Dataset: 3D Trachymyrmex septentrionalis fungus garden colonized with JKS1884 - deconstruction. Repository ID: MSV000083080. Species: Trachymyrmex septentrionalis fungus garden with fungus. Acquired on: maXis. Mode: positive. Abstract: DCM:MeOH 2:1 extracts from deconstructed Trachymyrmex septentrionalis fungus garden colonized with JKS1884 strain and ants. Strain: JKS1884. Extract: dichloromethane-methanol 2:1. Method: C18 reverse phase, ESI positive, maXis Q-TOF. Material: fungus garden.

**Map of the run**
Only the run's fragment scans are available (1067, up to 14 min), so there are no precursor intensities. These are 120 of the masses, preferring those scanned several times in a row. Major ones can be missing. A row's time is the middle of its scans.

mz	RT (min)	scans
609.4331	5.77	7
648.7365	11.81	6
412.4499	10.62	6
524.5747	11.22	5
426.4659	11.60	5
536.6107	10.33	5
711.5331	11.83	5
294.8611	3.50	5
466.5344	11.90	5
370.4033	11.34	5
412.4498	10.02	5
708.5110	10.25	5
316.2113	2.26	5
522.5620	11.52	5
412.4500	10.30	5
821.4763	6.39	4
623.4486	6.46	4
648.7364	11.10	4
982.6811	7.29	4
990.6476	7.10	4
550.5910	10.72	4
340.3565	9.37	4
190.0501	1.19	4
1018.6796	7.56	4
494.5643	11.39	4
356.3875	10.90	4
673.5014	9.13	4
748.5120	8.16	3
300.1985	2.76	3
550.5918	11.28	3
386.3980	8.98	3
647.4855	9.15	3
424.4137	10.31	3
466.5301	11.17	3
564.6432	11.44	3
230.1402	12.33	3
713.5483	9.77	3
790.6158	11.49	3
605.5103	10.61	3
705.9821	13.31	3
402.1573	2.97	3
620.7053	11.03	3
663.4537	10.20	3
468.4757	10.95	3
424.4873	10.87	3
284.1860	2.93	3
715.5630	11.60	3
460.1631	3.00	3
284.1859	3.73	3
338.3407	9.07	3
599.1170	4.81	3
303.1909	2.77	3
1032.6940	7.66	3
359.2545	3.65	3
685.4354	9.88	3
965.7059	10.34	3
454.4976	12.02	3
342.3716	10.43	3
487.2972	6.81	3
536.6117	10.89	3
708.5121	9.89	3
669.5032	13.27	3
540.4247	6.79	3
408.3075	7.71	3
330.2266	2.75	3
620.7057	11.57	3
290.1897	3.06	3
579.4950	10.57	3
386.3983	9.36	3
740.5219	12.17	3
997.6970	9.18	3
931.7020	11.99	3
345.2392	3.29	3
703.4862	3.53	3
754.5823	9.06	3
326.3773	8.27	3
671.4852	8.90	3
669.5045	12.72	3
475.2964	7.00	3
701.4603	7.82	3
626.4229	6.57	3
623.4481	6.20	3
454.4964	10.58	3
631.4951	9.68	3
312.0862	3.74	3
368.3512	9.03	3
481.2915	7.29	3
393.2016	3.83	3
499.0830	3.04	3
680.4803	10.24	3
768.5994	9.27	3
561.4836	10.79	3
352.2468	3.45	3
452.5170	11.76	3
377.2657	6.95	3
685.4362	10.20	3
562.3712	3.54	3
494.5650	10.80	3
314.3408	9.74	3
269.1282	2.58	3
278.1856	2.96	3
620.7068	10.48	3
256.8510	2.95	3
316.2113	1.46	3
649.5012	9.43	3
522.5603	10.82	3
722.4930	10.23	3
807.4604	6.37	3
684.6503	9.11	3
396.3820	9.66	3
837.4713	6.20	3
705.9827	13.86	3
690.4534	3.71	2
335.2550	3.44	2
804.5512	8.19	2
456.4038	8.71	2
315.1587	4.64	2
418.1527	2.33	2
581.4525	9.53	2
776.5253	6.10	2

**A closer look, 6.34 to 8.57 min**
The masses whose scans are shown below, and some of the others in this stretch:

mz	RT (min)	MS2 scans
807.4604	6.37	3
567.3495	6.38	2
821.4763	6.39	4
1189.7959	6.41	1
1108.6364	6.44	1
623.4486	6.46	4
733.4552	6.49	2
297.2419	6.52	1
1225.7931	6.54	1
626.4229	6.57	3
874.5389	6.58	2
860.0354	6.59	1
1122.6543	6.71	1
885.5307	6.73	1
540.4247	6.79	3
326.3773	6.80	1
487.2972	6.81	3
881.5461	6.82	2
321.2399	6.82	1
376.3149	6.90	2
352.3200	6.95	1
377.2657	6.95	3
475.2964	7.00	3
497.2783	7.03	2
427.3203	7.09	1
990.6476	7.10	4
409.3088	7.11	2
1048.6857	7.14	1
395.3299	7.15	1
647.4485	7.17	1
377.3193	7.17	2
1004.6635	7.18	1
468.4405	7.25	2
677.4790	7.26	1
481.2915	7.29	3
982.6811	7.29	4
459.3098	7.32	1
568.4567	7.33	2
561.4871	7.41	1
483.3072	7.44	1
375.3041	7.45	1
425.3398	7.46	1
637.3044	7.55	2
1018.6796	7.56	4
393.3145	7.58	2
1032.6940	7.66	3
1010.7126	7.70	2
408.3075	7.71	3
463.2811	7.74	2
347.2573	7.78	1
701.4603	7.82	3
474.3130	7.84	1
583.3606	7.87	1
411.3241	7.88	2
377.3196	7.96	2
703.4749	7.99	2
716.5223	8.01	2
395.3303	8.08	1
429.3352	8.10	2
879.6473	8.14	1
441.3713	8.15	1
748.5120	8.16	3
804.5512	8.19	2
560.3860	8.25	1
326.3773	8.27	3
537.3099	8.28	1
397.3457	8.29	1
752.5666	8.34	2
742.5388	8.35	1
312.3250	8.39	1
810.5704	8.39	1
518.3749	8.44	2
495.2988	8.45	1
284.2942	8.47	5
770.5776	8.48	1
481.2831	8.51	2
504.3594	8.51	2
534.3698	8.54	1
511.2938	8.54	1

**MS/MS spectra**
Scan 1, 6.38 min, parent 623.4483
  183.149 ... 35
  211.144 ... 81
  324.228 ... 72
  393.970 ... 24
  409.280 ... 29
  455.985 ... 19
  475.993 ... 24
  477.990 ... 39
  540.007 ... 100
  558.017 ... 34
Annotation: Tentative composition C32H59N6O6+.

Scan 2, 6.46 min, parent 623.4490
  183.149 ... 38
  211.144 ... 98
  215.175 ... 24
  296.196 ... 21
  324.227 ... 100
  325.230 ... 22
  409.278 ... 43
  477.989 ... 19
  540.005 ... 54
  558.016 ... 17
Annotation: Tentatively CCC(C)C(NC(=O)C1CCCN1)C(=O)NC(CC(C)C)C(=O)NC(C)(C)C(=O)N1CCCC1C(=O)NC(CO)CC(C)C or a related isomer (C32H58N6O6, [M+H]+).
Candidates for C32H58N6O6 [M+H]+, with the chance of each: CCC(C)C(NC(=O)C1CCCN1)C(=O)NC(CC(C)C)C(=O)NC(C)(C)C(=O)N1CCCC1C(=O)NC(CO)CC(C)C (20%) | not listed (80%)

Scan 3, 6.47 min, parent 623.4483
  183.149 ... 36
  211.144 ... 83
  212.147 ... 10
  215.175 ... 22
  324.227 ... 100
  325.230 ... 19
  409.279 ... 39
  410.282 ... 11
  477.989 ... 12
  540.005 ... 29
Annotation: Tentatively CCC(C)C(NC(=O)C1CCCN1)C(=O)NC(CC(C)C)C(=O)NC(C)(C)C(=O)N1CCCC1C(=O)NC(CO)CC(C)C or a related isomer (C32H58N6O6, [M+H]+).
Candidates for C32H58N6O6 [M+H]+, with the chance of each: CCC(C)C(NC(=O)C1CCCN1)C(=O)NC(CC(C)C)C(=O)NC(C)(C)C(=O)N1CCCC1C(=O)NC(CO)CC(C)C (20%) | not listed (80%)

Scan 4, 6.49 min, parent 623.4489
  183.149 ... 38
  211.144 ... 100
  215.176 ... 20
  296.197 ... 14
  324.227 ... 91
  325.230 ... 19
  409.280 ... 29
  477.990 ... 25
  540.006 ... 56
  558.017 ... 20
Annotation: Tentatively CCC(C)C(NC(=O)C1CCCN1)C(=O)NC(CC(C)C)C(=O)NC(C)(C)C(=O)N1CCCC1C(=O)NC(CO)CC(C)C or a related isomer (C32H58N6O6, [M+H]+).
Candidates for C32H58N6O6 [M+H]+, with the chance of each: CCC(C)C(NC(=O)C1CCCN1)C(=O)NC(CC(C)C)C(=O)NC(C)(C)C(=O)N1CCCC1C(=O)NC(CO)CC(C)C (20%) | not listed (80%)

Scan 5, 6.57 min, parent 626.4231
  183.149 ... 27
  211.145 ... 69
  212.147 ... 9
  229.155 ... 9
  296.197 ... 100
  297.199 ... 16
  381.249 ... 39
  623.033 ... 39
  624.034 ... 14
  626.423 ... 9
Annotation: Tentative composition C30H56N7O7+.
Candidates for C30H55N7O7 [M+H]+, with the chance of each: CC(C)CC(CO)NC(=O)C(CCC(N)=O)NC(=O)C(C)(C)NC(=O)C(C)(C)NC(=O)C(CC(C)C)NC(=O)C1CCCN1 (in silico) (10%) | not listed (90%)

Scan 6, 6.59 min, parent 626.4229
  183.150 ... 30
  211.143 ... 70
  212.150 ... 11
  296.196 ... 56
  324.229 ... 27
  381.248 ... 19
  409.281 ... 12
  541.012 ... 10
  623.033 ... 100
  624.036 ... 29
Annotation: Tentative composition C30H56N7O7+.
Candidates for C30H55N7O7 [M+H]+, with the chance of each: CC(C)CC(CO)NC(=O)C(CCC(N)=O)NC(=O)C(C)(C)NC(=O)C(C)(C)NC(=O)C(CC(C)C)NC(=O)C1CCCN1 (in silico) (10%) | not listed (90%)

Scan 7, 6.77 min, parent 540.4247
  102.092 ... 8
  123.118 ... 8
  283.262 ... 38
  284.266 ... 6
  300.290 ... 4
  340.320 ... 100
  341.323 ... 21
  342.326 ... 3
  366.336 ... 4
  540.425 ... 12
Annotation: Tentative composition C31H58NO6+. A better scan would help confirm this.

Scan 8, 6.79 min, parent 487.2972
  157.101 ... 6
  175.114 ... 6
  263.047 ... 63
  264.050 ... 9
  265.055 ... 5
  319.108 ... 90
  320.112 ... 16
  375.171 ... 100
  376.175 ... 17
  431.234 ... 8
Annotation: Ion C29H44O4P+, likely [M+H]+ of C29H43O4P; structure open. A better scan would help confirm this.
Candidates for C29H43O4P [M+H]+, with the chance of each: CC(C)(C)c1cc2c(c(C(C)(C)C)c1)OP(=O)(O)Oc1c(cc(C(C)(C)C)cc1C(C)(C)C)C2 (17%) | not listed (83%)

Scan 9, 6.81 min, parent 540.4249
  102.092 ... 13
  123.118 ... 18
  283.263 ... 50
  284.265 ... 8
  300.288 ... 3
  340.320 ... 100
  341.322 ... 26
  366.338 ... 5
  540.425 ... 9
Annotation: Ion C31H58NO6+, likely [M+H]+ of C31H57NO6; structure open. Class: Fatty Acyls.
Candidates for C31H57NO6 [M+H]+, with the chance of each: CCCCCCCCCCCCCCCC(=O)OCCN1C(C)(C)CC(OC(=O)CCC(=O)O)CC1(C)C (in silico) (23%) | not listed (77%)

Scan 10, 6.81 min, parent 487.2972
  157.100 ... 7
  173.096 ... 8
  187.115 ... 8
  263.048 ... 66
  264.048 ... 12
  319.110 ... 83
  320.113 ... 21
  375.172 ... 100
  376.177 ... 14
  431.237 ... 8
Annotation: [M+H]+ of C29H43O4P; best candidate, uncertain: CC(C)(C)c1cc2c(c(C(C)(C)C)c1)OP(=O)(O)Oc1c(cc(C(C)(C)C)cc1C(C)(C)C)C2.
Candidates for C29H43O4P [M+H]+, with the chance of each: CC(C)(C)c1cc2c(c(C(C)(C)C)c1)OP(=O)(O)Oc1c(cc(C(C)(C)C)cc1C(C)(C)C)C2 (56%) | not listed (44%)

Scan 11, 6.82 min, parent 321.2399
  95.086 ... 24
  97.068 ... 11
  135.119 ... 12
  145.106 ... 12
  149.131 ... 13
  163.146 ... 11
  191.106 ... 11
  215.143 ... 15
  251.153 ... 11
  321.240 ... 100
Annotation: Tentative composition C18H34NaO3+.

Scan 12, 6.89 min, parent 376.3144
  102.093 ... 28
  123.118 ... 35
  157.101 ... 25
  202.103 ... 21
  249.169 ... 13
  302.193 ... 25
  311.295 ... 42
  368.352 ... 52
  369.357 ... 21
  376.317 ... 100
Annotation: Low-mass fragments fit 157.101 C12H13+. Formula: undetermined. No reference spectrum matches.

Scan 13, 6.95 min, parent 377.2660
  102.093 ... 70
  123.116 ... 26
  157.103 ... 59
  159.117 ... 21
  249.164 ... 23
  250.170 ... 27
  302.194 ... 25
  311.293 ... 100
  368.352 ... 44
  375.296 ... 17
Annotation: Composition C21H38NaO4+; not identified further. Another ion of the same compound would help confirm this. Much of the strong signal is not assigned to this ion.

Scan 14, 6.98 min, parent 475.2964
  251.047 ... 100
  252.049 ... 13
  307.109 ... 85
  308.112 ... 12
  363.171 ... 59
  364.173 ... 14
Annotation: Ion C28H44O4P+, likely [M+H]+ of C28H43O4P; structure open. Class: Organic phosphoric acids and derivatives.

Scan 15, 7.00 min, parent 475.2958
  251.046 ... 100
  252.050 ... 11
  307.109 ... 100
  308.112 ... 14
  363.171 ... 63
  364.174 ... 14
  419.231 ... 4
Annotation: Ion C28H44O4P+, likely [M+H]+ of C28H43O4P; structure open. Class: Organic phosphoric acids and derivatives.

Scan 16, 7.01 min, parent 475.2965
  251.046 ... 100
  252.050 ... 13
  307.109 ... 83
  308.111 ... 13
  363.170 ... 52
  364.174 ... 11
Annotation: Ion C28H44O4P+, likely [M+H]+ of C28H43O4P; structure open.

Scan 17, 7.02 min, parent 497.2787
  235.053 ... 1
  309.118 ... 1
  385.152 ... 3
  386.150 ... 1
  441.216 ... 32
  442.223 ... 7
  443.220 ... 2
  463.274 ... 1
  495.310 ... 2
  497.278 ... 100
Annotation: Appears at about the same time as scan 14, and together they fit one molecule, C28H43O4P, as [M+H]+ there and [M+Na]+ here. That would make the ion C28H43NaO4P+.

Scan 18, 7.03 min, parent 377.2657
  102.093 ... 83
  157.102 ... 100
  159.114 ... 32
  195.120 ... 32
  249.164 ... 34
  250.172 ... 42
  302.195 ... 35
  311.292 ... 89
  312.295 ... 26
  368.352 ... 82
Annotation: Tentative composition C21H38NaO4+. Another ion of the same compound would help confirm this. Much of the strong signal is not assigned to this ion.

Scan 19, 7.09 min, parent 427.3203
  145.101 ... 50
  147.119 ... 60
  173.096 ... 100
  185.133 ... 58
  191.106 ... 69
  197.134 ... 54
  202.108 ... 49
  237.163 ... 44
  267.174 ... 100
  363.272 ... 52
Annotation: Composition C28H43O3+; not identified further. A better scan would help confirm this.
Candidates for C28H42O3 [M+H]+, with the chance of each: CC(C)C(C)C=CC(C)C1CC=C2C3=C(CCC21C)C1(C)CCC(O)CC12OC2C3O (12%) | 5,8-Epidioxyergosta-6,9(11),22-trien-3-ol, CC(C)C(C)C=CC(C)C1CCC2C34C=CC5(CC(O)CCC5(C)C3=CCC12C)OO4 (12%) | not listed (76%)

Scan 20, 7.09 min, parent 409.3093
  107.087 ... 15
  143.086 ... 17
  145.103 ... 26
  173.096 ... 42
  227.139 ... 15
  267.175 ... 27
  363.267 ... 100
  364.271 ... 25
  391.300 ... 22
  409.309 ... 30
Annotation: Precursor loses H2O to 391.300. Ion C28H41O2+, likely [M+H]+ of C28H40O2; structure open. A better scan would help confirm this.
Candidates for C28H40O2 [M+H]+, with the chance of each: 25-hydroxyergosta-4,6,8(14),22-tetraen-3-one, CC(C=CC(C)C(C)(C)O)C1CCC2=C3C=CC4=CC(=O)CCC4(C)C3CCC21C (40%) | not listed (60%)

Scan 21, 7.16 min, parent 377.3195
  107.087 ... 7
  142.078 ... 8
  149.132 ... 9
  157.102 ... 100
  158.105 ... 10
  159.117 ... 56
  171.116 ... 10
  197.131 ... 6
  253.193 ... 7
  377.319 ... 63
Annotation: Tentative composition C28H41+.

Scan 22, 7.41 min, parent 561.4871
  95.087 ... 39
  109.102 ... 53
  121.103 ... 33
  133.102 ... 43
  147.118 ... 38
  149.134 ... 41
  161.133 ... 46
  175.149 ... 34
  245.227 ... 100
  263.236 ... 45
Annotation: Composition C36H65O4+; not identified further. Class: Fatty Acyls.

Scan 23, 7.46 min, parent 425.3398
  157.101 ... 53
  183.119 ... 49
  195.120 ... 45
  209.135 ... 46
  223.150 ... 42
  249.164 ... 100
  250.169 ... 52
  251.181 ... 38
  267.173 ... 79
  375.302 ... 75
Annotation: Tentative composition C29H45O2+.

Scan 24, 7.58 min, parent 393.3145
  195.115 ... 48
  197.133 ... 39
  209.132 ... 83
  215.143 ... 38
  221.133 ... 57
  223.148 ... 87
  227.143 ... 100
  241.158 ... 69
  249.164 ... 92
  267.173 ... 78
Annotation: Tentative composition C28H41O+.

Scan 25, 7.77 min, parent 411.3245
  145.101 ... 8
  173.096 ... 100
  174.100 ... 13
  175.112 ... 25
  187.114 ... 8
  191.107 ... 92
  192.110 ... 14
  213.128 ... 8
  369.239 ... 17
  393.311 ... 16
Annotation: Composition C28H43O2+; not identified further. Class: Steroids and steroid derivatives.

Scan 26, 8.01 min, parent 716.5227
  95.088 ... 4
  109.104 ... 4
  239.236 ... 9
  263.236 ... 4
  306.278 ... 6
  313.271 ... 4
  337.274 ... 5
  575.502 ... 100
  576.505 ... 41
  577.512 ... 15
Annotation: PE 34:2, C39H74NO8P, [M+H]+; phosphatidylethanolamine by its class-specific fragments. Only the total of carbons and double bonds is known.

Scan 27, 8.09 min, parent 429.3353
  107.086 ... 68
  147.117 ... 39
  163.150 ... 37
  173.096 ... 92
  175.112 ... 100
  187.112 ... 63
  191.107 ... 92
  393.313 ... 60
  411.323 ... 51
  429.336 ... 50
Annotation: Ion C28H45O3+, likely [M+H]+ of C28H44O3; structure open. Class: Steroids and steroid derivatives.
Candidates for C28H44O3 [M+H]+, with the chance of each: Ergosterol peroxide, CC(C)C(C)C=CC(C)C1CCC2C1(C)CCC1C23C=CC2(CC(O)CCC12C)OO3 (31%) | CC(C)CC=CC(C)C1CCC2C1(C)CCC1C23C=CC2(CC(C)(O)CCC12C)OO3 (9%) | CC(C)C(C)C=CC(C)C1CCC2(C)C1CCC1C3(C)CCC(O)CC34C=CC12OO4 (4%) | not listed (56%)

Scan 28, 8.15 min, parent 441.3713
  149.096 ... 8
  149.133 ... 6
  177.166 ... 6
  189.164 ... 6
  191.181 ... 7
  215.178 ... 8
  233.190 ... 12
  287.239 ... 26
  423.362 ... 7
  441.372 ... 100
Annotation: Composition C30H49O2+; not identified further. Class: Prenol lipids.

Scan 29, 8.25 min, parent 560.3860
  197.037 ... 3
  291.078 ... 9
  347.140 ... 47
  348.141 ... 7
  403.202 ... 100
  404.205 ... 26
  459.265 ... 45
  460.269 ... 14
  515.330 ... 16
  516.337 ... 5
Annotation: Precursor loses C2H7N to 515.330. Tentative formulas, best first: C33H55NO4P+ 0.16. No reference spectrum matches.

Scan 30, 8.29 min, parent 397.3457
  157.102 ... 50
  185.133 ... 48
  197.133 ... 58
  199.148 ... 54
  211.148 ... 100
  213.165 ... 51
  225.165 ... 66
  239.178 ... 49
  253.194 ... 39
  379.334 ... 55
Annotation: Composition C28H45O+; not identified further.

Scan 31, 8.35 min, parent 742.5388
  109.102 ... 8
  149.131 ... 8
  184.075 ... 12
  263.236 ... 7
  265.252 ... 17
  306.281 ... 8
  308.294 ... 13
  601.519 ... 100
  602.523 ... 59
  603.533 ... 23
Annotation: Composition C41H77NO8P+; not identified further. Class: Glycerophospholipids.

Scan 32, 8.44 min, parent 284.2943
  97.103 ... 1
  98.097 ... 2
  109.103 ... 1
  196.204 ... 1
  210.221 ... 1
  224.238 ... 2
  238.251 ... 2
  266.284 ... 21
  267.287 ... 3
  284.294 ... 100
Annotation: Ion C18H38NO+, likely [M+H]+ of C18H37NO; structure open.
Candidates for C18H37NO [M+H]+, with the chance of each: N-octadecylidenehydroxylamine, CCCCCCCCCCCCCCCCCC=NO (32%) | N-octadecan-2-ylidenehydroxylamine, CCCCCCCCCCCCCCCCC(C)=NO (13%) | not listed (55%)

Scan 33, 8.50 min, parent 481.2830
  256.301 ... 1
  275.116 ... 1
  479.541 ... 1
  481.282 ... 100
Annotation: Composition C28H43NaO3P+; not identified further. Another ion of the same compound would help confirm this.

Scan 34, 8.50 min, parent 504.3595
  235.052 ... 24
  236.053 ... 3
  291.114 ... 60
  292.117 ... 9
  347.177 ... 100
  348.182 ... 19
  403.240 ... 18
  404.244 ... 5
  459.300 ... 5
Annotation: [M+NH4]+ of C30H47O3P; best candidate, uncertain: bis(2,4-ditert-butylphenyl) ethyl phosphite, CCOP(Oc1ccc(C(C)(C)C)cc1C(C)(C)C)Oc1ccc(C(C)(C)C)cc1C(C)(C)C. A better scan would help confirm this.
Candidates for C30H47O3P [M+NH4]+, with the chance of each: bis(2,4-ditert-butylphenyl) ethyl phosphite, CCOP(Oc1ccc(C(C)(C)C)cc1C(C)(C)C)Oc1ccc(C(C)(C)C)cc1C(C)(C)C (58%) | not listed (42%)

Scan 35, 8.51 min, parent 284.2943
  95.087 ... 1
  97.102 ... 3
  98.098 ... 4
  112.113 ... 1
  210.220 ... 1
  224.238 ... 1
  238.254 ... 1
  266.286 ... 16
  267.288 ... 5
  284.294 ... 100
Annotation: Ion C18H38NO+, likely [M+H]+ of C18H37NO; structure open.
Candidates for C18H37NO [M+H]+, with the chance of each: N-octadecylidenehydroxylamine, CCCCCCCCCCCCCCCCCC=NO (32%) | N-octadecan-2-ylidenehydroxylamine, CCCCCCCCCCCCCCCCC(C)=NO (13%) | not listed (55%)

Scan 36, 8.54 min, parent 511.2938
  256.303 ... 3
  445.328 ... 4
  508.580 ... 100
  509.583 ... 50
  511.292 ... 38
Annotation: Composition C29H45NaO4P+; not identified further. Another ion of the same compound would help confirm this. Much of the strong signal is not assigned to this ion.

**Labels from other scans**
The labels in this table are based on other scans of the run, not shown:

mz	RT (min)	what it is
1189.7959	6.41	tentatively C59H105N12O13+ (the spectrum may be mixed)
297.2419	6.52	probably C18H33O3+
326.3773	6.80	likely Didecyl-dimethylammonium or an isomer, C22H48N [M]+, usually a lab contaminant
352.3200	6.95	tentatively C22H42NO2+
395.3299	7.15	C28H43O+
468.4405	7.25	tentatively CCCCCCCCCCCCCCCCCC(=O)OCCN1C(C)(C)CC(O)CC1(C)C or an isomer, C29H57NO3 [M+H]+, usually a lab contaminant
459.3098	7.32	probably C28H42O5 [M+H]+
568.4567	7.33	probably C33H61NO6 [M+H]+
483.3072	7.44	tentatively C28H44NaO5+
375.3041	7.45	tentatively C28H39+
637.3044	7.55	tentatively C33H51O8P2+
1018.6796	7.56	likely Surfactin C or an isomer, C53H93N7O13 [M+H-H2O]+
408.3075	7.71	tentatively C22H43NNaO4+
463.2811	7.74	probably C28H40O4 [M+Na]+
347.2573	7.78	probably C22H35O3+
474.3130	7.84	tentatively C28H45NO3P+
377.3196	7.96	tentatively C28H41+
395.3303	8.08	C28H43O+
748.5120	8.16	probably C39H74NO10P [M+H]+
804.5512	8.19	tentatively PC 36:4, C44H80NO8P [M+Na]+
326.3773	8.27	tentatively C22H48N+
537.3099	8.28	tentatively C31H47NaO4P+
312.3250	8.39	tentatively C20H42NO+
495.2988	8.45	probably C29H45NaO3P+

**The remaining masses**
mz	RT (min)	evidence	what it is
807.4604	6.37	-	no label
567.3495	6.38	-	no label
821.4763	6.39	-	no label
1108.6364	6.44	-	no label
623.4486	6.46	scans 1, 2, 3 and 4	tentatively CCC(C)C(NC(=O)C1CCCN1)C(=O)NC(CC(C)C)C(=O)NC(C)(C)C(=O)N1CCCC1C(=O)NC(CO)CC(C)C or an isomer, C32H58N6O6 [M+H]+
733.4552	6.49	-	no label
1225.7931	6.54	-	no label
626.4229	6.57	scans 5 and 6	tentatively C30H56N7O7+
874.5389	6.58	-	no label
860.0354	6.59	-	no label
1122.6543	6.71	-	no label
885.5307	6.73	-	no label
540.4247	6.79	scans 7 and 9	probably C31H57NO6 [M+H]+
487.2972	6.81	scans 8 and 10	tentatively CC(C)(C)c1cc2c(c(C(C)(C)C)c1)OP(=O)(O)Oc1c(cc(C(C)(C)C)cc1C(C)(C)C)C2, C29H43O4P [M+H]+, usually a lab contaminant
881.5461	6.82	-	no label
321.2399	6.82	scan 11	tentatively C18H34NaO3+
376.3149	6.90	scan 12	no label
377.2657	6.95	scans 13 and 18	probably C21H38NaO4+ (the spectrum may be mixed)
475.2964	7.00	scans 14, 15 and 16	probably C28H43O4P [M+H]+
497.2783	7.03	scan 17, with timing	probably [M+Na]+ of the molecule that gives 475.2964 (C28H43O4P)
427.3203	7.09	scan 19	probably C28H43O3+
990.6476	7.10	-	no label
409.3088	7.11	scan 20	probably C28H40O2 [M+H]+
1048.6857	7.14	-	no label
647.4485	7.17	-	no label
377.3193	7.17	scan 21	tentatively C28H41+
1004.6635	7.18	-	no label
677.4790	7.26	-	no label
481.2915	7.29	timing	probably [M+Na]+ of the molecule that gives 459.3098 (C28H42O5)
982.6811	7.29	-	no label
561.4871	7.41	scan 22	C36H65O4+
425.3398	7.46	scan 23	tentatively C29H45O2+
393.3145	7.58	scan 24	tentatively C28H41O+
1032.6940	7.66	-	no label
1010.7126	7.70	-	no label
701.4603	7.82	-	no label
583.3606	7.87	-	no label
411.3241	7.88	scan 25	C28H43O2+
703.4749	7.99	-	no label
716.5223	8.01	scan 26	PE 34:2, C39H74NO8P [M+H]+
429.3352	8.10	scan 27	probably C28H44O3 [M+H]+
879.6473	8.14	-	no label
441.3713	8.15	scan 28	C30H49O2+
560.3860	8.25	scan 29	no label
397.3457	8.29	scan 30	C28H45O+
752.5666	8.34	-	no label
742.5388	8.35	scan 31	C41H77NO8P+
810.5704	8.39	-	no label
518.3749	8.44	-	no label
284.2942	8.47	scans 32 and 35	probably C18H37NO [M+H]+
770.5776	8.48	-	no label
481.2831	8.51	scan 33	probably C28H43NaO3P+
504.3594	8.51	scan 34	tentatively bis(2,4-ditert-butylphenyl) ethyl phosphite, C30H47O3P [M+NH4]+, usually a lab contaminant
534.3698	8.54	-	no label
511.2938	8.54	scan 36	probably C29H45NaO4P+ (the spectrum may be mixed)

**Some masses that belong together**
- At 7.00 min, 2 masses probably come from one molecule, C28H43O4P: 475.2964 [M+H]+ and 497.2783 [M+Na]+.
- At 7.32 min, 2 masses probably come from one molecule, C28H42O5: 459.3098 [M+H]+ and 481.2915 [M+Na]+.